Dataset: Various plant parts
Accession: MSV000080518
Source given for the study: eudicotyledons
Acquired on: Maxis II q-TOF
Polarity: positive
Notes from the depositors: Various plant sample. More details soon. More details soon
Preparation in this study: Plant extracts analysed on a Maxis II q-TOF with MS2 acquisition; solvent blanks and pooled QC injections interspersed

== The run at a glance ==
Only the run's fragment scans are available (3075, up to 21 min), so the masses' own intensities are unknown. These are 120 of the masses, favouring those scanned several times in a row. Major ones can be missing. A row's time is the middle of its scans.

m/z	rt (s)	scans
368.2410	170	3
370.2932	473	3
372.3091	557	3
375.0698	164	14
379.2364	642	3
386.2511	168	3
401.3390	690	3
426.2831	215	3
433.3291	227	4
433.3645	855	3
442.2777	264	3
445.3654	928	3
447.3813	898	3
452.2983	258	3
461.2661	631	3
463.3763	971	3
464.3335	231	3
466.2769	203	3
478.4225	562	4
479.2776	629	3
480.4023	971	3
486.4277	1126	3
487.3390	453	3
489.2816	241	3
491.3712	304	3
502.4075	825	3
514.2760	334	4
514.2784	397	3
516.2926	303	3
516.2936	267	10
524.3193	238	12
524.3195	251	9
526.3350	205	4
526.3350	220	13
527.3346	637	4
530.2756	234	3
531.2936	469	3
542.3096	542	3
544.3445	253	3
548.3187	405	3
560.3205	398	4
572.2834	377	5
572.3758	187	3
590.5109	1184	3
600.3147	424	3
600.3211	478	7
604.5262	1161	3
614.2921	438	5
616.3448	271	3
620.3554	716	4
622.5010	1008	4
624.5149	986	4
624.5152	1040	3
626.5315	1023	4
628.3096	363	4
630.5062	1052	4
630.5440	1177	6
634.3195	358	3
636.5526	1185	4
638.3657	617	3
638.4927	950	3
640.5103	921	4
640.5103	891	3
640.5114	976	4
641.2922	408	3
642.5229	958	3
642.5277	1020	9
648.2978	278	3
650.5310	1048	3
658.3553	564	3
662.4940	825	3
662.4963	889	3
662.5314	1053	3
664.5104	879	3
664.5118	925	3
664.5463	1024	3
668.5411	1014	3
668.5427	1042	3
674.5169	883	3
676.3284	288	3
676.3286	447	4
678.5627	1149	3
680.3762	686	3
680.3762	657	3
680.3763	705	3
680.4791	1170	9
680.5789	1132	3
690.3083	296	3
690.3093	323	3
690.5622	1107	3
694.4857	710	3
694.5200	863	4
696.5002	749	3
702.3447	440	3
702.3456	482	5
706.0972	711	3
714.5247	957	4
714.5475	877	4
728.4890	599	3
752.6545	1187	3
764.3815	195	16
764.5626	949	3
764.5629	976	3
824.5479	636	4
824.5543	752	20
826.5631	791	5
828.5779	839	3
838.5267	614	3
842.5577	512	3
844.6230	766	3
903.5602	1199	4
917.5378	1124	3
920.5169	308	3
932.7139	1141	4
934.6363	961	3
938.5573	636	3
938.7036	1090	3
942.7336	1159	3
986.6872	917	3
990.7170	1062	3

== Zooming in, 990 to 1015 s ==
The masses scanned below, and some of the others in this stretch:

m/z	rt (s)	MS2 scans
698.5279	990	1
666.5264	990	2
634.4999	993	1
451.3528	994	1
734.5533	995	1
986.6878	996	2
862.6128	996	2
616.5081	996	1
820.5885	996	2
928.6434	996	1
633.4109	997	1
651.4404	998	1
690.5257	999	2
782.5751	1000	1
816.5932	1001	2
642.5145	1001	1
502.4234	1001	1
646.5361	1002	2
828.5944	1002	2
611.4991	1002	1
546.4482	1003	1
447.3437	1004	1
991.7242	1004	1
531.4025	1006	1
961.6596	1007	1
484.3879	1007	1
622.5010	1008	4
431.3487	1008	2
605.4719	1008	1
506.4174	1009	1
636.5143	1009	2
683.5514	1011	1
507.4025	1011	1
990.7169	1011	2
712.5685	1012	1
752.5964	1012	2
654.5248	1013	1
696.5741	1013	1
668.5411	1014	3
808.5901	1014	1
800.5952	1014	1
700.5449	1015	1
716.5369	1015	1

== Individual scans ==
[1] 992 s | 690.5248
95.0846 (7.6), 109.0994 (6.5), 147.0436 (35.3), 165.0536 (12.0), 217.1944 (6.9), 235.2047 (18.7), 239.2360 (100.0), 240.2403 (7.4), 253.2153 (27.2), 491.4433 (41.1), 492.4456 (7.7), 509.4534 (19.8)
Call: Likely formula C41H68O7 ([M+NH4]+, ion C41H72NO7+). (p = 0.98).
Peak formulas, by exact mass:
- 509.4534 = C32H61O4+ loss of C9H11NO3
- 491.4433 = C32H59O3+ loss of C9H13NO4
- 253.2153 = C16H29O2+
- 239.2360 = C16H31O+
- 235.2047 = C16H27O+
- 217.1944 = C16H25+
- 165.0536 = C9H9O3+
- 147.0436 = C9H7O2+
- 95.0846 = C7H11+

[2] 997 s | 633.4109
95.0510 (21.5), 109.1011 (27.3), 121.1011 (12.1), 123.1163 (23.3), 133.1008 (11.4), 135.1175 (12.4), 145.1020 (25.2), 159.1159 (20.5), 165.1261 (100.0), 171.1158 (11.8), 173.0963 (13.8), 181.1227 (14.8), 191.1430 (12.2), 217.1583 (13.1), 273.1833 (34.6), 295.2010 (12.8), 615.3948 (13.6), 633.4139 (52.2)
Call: Ion formula probably C40H57O6+. (p = 0.82).
Peak formulas, by exact mass:
- 633.4139 = C40H57O6+ (precursor)
- 273.1833 = C18H25O2+
- 217.1583 = C15H21O+
- 191.1430 = C13H19O+
- 181.1227 = C11H17O2+
- 173.0963 = C12H13O+
- 171.1158 = C13H15+
- 165.1261 = C11H17O+
- 123.1163 = C9H15+
- 109.1011 = C8H13+

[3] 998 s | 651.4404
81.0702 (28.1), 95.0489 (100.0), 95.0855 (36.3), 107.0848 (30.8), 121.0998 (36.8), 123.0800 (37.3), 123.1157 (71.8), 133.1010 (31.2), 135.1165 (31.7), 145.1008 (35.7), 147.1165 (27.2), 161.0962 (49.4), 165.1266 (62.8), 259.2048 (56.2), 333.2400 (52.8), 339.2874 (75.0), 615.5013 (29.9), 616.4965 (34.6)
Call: Low-mass fragments fit 123.1157 C9H15+, 107.0848 C8H11+, 95.0855 C7H11+, 81.0702 C6H9+. Tentative formulas, best first: C37H63O9+, score 0.41; C35H64NaO9+, score 0.14.

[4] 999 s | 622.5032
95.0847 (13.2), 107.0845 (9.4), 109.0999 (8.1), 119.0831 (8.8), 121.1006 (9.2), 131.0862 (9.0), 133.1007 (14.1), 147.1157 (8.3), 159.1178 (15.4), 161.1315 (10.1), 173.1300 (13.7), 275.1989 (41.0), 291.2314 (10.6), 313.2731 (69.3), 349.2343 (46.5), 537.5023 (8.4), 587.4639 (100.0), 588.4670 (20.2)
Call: Ion formula probably C37H68NO6+.
Peak formulas, by exact mass:
- 587.4639 = C37H63O5+ loss of H2O + NH3
- 349.2343 = C21H33O4+
- 313.2731 = C19H37O3+
- 291.2314 = C19H31O2+
- 275.1989 = C18H27O2+
- 109.0999 = C8H13+
- 107.0845 = C8H11+
- 95.0847 = C7H11+

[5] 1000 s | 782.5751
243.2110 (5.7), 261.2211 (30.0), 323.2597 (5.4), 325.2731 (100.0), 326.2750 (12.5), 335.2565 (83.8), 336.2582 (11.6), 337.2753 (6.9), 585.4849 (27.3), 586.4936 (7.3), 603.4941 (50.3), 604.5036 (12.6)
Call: The fragments point to monogalactosyldiacylglycerol: MGDG 17:1_18:3, C44H76O10, [M+NH4]+. Double-bond positions are not determined.
Peak formulas, by exact mass:
- 603.4941 = C38H67O5+ loss of C6H13NO5
- 585.4849 = C38H65O4+ loss of C6H15NO6
- 335.2565 = C21H35O3+
- 325.2731 = C20H37O3+
- 261.2211 = C18H29O+
- 243.2110 = C18H27+

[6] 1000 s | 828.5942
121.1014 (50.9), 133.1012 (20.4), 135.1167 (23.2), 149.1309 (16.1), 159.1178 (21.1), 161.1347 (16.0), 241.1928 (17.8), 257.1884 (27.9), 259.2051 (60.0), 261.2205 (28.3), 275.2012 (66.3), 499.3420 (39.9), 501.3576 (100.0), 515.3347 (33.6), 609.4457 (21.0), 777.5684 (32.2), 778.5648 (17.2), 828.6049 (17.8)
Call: Unknown.

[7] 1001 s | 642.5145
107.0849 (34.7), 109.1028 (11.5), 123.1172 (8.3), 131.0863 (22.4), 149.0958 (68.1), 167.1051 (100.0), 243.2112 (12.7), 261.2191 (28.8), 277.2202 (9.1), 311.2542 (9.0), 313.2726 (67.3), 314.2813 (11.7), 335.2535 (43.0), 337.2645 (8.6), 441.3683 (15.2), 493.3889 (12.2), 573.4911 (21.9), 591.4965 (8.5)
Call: Low-mass fragments fit 123.1172 C9H15+, 107.0849 C8H11+.

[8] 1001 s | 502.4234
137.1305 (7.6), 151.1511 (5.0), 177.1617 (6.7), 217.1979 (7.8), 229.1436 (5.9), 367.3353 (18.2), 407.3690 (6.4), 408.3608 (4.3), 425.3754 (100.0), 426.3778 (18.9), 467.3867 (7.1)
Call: Likely formula C32H52O3 ([M+NH4]+, ion C32H56NO3+). A better scan would help confirm this. (p = 0.88).
Peak formulas, by exact mass:
- 467.3867 = C32H51O2+ loss of H2O + NH3
- 425.3754 = C30H49O+ loss of C2H7NO2
- 408.3608 = C29H46N+
- 367.3353 = C27H43+ loss of C5H13NO3

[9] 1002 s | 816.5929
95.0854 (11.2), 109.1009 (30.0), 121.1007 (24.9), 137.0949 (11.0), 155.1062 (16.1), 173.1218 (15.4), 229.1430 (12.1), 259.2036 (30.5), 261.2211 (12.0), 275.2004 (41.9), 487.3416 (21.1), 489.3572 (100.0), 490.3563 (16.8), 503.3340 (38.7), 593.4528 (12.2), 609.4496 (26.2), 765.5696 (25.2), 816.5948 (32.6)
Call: Ion formula probably C48H82NO9+. (p = 0.72).
Peak formulas, by exact mass:
- 816.5948 = C48H82NO9+ (precursor)
- 765.5696 = C44H79NO9+•
- 609.4496 = C39H61O5+
- 593.4528 = C39H61O4+
- 503.3340 = C30H47O6+
- 489.3572 = C30H49O5+
- 487.3416 = C30H47O5+
- 275.2004 = C18H27O2+
- 261.2211 = C18H29O+
- 259.2036 = C18H27O+
- 229.1430 = C12H21O4+
- 155.1062 = C9H15O2+
- 137.0949 = C9H13O+
- 109.1009 = C8H13+
- 95.0854 = C7H11+

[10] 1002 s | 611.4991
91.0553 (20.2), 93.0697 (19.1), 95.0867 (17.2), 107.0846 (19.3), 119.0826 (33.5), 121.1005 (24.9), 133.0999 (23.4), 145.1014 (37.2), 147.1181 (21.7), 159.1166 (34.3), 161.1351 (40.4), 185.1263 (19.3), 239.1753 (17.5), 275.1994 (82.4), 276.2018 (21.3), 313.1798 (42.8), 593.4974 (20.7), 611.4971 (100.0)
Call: Low-mass fragments fit 107.0846 C8H11+, 93.0697 C7H9+.

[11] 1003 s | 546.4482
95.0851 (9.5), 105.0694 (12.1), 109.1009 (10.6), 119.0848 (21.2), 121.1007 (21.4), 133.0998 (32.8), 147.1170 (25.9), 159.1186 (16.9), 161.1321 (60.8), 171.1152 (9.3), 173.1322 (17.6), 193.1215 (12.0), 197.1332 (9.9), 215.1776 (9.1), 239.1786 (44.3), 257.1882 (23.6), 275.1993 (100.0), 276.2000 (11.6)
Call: Likely formula C34H56O4 ([M+NH4]+, ion C34H60NO4+). (p = 0.84).
Peak formulas, by exact mass:
- 275.1993 = C18H27O2+
- 257.1882 = C18H25O+
- 239.1786 = C18H23+
- 215.1776 = C16H23+
- 193.1215 = C12H17O2+
- 173.1322 = C13H17+
- 119.0848 = C9H11+
- 109.1009 = C8H13+
- 105.0694 = C8H9+
- 95.0851 = C7H11+

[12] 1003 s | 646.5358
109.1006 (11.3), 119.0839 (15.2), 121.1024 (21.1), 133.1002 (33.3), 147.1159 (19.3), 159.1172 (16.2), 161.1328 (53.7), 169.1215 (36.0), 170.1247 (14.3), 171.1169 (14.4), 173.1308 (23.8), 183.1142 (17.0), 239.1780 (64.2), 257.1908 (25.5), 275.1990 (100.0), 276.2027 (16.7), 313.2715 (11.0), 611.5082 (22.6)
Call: Likely formula C40H68O5 ([M+NH4]+, ion C40H72NO5+). (p = 0.79).
Peak formulas, by exact mass:
- 313.2715 = C19H37O3+
- 275.1990 = C18H27O2+
- 257.1908 = C18H25O+
- 239.1780 = C18H23+
- 171.1169 = C13H15+
- 169.1215 = C10H17O2+
- 109.1006 = C8H13+

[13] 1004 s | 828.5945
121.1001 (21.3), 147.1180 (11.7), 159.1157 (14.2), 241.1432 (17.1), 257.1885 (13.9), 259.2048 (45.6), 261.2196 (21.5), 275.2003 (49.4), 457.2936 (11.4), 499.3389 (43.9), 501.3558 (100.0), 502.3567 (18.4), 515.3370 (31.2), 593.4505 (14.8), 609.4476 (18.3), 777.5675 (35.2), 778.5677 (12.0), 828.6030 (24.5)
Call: Unassigned.

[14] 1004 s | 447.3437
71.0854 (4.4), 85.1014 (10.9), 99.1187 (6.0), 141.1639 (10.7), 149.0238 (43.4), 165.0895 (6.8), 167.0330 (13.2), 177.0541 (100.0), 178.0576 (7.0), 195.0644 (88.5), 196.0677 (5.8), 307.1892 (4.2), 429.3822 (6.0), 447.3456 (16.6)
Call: Likely formula C28H46O4 ([M+H]+, ion C28H47O4+). (p = 0.93). Likely class: Benzene and substituted derivatives.
Peak formulas, by exact mass:
- 447.3456 = C28H47O4+ (precursor)
- 307.1892 = C18H27O4+ loss of C10H20
- 195.0644 = C10H11O4+
- 177.0541 = C10H9O3+
- 167.0330 = C8H7O4+
- 165.0895 = C10H13O2+
- 149.0238 = C8H5O3+
- 141.1639 = C10H21+
- 85.1014 = C6H13+
- 71.0854 = C5H11+
Possible structures for C28H46O4 [M+H]+ (probability):
- CC(CCC(=O)OCC=CCO)C1CCC2C3CCC4CC(O)CCC4(C)C3CCC12C, p=0.09
- CC(CC(=O)OCC(C)(C)C)C1CCC2C3C(O)CC4CC(=O)CCC4(C)C3CCC12C, p=0.04
- Didecyl phthalate, CCCCCCCCCCOC(=O)c1ccccc1C(=O)OCCCCCCCCCC, p=0.04
- other, p=0.83

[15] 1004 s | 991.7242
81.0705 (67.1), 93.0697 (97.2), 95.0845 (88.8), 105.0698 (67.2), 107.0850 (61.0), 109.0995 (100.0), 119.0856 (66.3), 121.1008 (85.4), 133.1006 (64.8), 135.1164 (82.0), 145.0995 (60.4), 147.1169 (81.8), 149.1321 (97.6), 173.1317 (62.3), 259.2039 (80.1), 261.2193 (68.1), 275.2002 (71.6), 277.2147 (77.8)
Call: Low-mass fragments fit 173.1317 C13H17+, 149.1321 C11H17+, 119.0856 C9H11+, 107.0850 C8H11+, 105.0698 C8H9+, 95.0845 C7H11+, 93.0697 C7H9+, 81.0705 C6H9+.

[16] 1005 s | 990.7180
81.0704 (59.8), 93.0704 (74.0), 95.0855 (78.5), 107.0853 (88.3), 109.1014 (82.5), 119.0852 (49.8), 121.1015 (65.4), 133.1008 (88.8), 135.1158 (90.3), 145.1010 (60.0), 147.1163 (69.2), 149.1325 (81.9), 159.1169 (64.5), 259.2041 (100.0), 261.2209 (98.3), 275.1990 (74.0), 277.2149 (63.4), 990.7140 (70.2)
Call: Ion formula probably C57H100NO12+. (p = 0.66).
Peak formulas, by exact mass:
- 990.7140 = C57H100NO12+ (precursor)
- 277.2149 = C18H29O2+
- 275.1990 = C18H27O2+
- 261.2209 = C18H29O+
- 259.2041 = C18H27O+
- 149.1325 = C11H17+
- 119.0852 = C9H11+
- 109.1014 = C8H13+
- 107.0853 = C8H11+
- 95.0855 = C7H11+
- 93.0704 = C7H9+
- 81.0704 = C6H9+

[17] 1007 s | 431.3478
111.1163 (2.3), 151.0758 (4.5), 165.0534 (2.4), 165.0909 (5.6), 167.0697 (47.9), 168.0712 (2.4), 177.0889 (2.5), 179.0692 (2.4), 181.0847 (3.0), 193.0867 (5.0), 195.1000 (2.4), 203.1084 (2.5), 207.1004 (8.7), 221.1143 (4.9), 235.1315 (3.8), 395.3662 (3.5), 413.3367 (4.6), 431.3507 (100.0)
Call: The ion is C28H47O3+. (p = 0.99).
Peak formulas, by exact mass:
- 431.3507 = C28H47O3+ (precursor)
- 235.1315 = C14H19O3+ loss of C14H28
- 207.1004 = C12H15O3+
- 195.1000 = C11H15O3+
- 181.0847 = C10H13O3+
- 179.0692 = C10H11O3+
- 167.0697 = C9H11O3+
- 165.0909 = C10H13O2+
- 165.0534 = C9H9O3+
- 151.0758 = C9H11O2+
- 111.1163 = C8H15+

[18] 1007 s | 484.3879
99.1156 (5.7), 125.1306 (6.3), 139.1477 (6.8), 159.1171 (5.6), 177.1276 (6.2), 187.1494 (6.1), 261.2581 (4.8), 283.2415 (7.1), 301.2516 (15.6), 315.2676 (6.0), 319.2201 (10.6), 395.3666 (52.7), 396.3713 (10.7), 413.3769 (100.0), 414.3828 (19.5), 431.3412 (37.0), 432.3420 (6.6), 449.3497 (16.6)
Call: Ion formula probably C29H55ClNO2+. (p = 0.89).
Peak formulas, by exact mass:
- 431.3412 = C29H48Cl+ loss of 2 H2O + NH3
- 261.2581 = C19H33+
- 177.1276 = C12H17O+
- 139.1477 = C10H19+
- 99.1156 = C7H15+

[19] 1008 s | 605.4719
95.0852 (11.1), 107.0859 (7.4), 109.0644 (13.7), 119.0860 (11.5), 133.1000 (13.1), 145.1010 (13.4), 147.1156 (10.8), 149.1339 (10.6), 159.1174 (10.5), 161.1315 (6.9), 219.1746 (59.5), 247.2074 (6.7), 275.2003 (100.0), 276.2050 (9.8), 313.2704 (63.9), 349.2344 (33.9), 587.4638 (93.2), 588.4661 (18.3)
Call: Ion formula probably C37H65O6+.
Peak formulas, by exact mass:
- 587.4638 = C37H63O5+ loss of H2O
- 349.2344 = C21H33O4+
- 275.2003 = C18H27O2+
- 219.1746 = C15H23O+
- 119.0860 = C9H11+
- 109.0644 = C7H9O+
- 107.0859 = C8H11+
- 95.0852 = C7H11+

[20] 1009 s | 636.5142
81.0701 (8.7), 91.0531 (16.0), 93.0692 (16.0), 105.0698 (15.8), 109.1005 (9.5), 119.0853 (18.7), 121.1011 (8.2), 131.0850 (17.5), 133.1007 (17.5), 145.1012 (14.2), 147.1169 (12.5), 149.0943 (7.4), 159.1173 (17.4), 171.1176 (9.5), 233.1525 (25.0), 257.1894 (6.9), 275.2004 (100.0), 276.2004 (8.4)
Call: Ion formula probably C38H70NO6+. (p = 0.56).
Peak formulas, by exact mass:
- 275.2004 = C18H27O2+
- 257.1894 = C18H25O+
- 233.1525 = C15H21O2+
- 131.0850 = C10H11+
- 119.0853 = C9H11+
- 109.1005 = C8H13+
- 105.0698 = C8H9+
- 93.0692 = C7H9+
- 91.0531 = C7H7+
- 81.0701 = C6H9+

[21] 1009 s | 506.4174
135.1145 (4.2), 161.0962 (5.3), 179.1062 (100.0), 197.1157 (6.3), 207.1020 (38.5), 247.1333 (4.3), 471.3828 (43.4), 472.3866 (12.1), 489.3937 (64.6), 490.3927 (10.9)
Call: Ion formula probably C31H56NO4+. (p = 0.55).
Peak formulas, by exact mass:
- 489.3937 = C31H53O4+ loss of NH3
- 471.3828 = C31H51O3+ loss of H2O + NH3
- 247.1333 = C15H19O3+
- 207.1020 = C12H15O3+
- 197.1157 = C11H17O3+
- 179.1062 = C11H15O2+
- 161.0962 = C11H13O+

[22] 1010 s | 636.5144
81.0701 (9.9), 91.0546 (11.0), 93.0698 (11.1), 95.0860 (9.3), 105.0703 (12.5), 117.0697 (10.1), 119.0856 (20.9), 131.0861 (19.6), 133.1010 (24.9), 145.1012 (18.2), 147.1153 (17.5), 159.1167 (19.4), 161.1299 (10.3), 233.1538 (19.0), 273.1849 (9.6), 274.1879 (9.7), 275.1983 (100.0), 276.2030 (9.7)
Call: Ion formula probably C38H70NO6+. (p = 0.56).
Peak formulas, by exact mass:
- 275.1983 = C18H27O2+
- 273.1849 = C18H25O2+
- 233.1538 = C15H21O2+
- 131.0861 = C10H11+
- 119.0856 = C9H11+
- 117.0697 = C9H9+
- 105.0703 = C8H9+
- 95.0860 = C7H11+
- 93.0698 = C7H9+
- 91.0546 = C7H7+
- 81.0701 = C6H9+

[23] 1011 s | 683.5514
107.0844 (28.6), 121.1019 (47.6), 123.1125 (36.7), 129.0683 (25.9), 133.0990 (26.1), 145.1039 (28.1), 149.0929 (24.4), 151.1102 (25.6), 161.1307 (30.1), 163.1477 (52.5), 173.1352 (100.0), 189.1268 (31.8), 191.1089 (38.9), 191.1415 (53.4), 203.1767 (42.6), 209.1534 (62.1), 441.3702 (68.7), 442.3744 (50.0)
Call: Low-mass fragments fit 163.1477 C12H19+, 107.0844 C8H11+.

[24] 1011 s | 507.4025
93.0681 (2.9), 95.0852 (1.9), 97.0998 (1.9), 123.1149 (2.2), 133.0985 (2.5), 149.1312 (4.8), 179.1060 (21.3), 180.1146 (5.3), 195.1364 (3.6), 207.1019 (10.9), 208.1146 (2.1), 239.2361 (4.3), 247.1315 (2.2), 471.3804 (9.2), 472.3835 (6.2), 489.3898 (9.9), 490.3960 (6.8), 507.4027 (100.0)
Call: Ion formula probably C31H55O5+. (p = 0.78).
Peak formulas, by exact mass:
- 507.4027 = C31H55O5+ (precursor)
- 489.3898 = C31H53O4+ loss of H2O
- 471.3804 = C31H51O3+ loss of 2 H2O
- 247.1315 = C15H19O3+
- 239.2361 = C16H31O+
- 207.1019 = C12H15O3+
- 195.1364 = C12H19O2+
- 180.1146 = C11H16O2+•
- 179.1060 = C11H15O2+
- 149.1312 = C11H17+
- 95.0852 = C7H11+

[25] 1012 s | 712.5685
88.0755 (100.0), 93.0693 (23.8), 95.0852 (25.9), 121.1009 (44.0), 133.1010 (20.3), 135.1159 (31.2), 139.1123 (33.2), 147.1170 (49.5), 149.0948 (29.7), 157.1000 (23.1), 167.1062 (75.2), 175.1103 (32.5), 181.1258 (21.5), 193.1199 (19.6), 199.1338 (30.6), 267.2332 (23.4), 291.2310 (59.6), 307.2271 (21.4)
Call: Tentative formulas, best first: C41H78NO8+, score 0.70. If right, neutral C41H77NO8, [M+H]+. If C41H78NO8+: fragments: 307.2271 C19H31O3+, 291.2310 C19H31O2+, 175.1103 C12H15O+, 167.1062 C10H15O2+, 157.1000 C12H13+, 149.0948 C10H13O+, 139.1123 C9H15O+, 95.0852 C7H11+, 93.0693 C7H9+, 88.0755 C4H10NO+.

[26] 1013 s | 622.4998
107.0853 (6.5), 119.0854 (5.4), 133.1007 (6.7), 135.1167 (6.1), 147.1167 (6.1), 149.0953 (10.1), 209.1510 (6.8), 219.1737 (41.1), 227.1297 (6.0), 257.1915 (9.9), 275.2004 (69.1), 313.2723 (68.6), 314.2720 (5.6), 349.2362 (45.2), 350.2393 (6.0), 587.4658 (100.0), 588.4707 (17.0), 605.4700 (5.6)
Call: Ion formula probably C37H68NO6+.
Peak formulas, by exact mass:
- 587.4658 = C37H63O5+ loss of H2O + NH3
- 349.2362 = C21H33O4+
- 313.2723 = C19H37O3+
- 275.2004 = C18H27O2+
- 219.1737 = C15H23O+
- 149.0953 = C10H13O+
- 119.0854 = C9H11+
- 107.0853 = C8H11+

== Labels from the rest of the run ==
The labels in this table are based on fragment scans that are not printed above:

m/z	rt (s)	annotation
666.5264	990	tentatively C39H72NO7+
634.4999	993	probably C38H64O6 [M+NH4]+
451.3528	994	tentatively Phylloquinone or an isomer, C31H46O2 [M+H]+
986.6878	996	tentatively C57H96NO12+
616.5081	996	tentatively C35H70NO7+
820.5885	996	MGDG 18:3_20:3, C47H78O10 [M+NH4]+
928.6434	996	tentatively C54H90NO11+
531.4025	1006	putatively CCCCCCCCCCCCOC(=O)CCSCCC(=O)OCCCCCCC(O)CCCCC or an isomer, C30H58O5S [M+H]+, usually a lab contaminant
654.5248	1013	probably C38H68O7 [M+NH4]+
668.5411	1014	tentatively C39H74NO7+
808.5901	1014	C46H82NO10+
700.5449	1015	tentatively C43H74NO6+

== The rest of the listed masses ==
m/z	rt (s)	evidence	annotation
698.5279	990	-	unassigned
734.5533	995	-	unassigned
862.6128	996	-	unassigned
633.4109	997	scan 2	tentatively C40H57O6+
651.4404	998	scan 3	unassigned
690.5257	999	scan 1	probably C41H68O7 [M+NH4]+
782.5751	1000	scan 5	MGDG 17:1_18:3, C44H76O10 [M+NH4]+
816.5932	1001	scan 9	tentatively C48H82NO9+
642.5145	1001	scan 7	unassigned
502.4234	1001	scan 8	probably C32H52O3 [M+NH4]+
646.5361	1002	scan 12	probably C40H68O5 [M+NH4]+
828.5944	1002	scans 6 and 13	unassigned
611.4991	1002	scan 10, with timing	probably [M+H-H2O]+ of the molecule that gives 646.5361 (C40H68O5)
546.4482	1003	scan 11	probably C34H56O4 [M+NH4]+
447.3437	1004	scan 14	probably C28H46O4 [M+H]+
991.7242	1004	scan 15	unassigned
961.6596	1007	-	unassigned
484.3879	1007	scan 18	tentatively C29H55ClNO2+
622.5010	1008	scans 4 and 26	tentatively C37H68NO6+
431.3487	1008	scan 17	C28H47O3+
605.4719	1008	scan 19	tentatively C37H65O6+
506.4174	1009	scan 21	tentatively C31H56NO4+
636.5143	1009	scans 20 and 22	tentatively C38H70NO6+
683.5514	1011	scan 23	unassigned
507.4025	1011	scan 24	tentatively C31H55O5+
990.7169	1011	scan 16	tentatively C57H100NO12+
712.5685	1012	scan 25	unassigned
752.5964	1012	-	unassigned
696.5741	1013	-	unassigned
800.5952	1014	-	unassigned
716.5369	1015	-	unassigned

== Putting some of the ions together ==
- At 1002 s, 2 masses probably come from one molecule, C40H68O5: 646.5361 [M+NH4]+ and 611.4991 [M+H-H2O]+.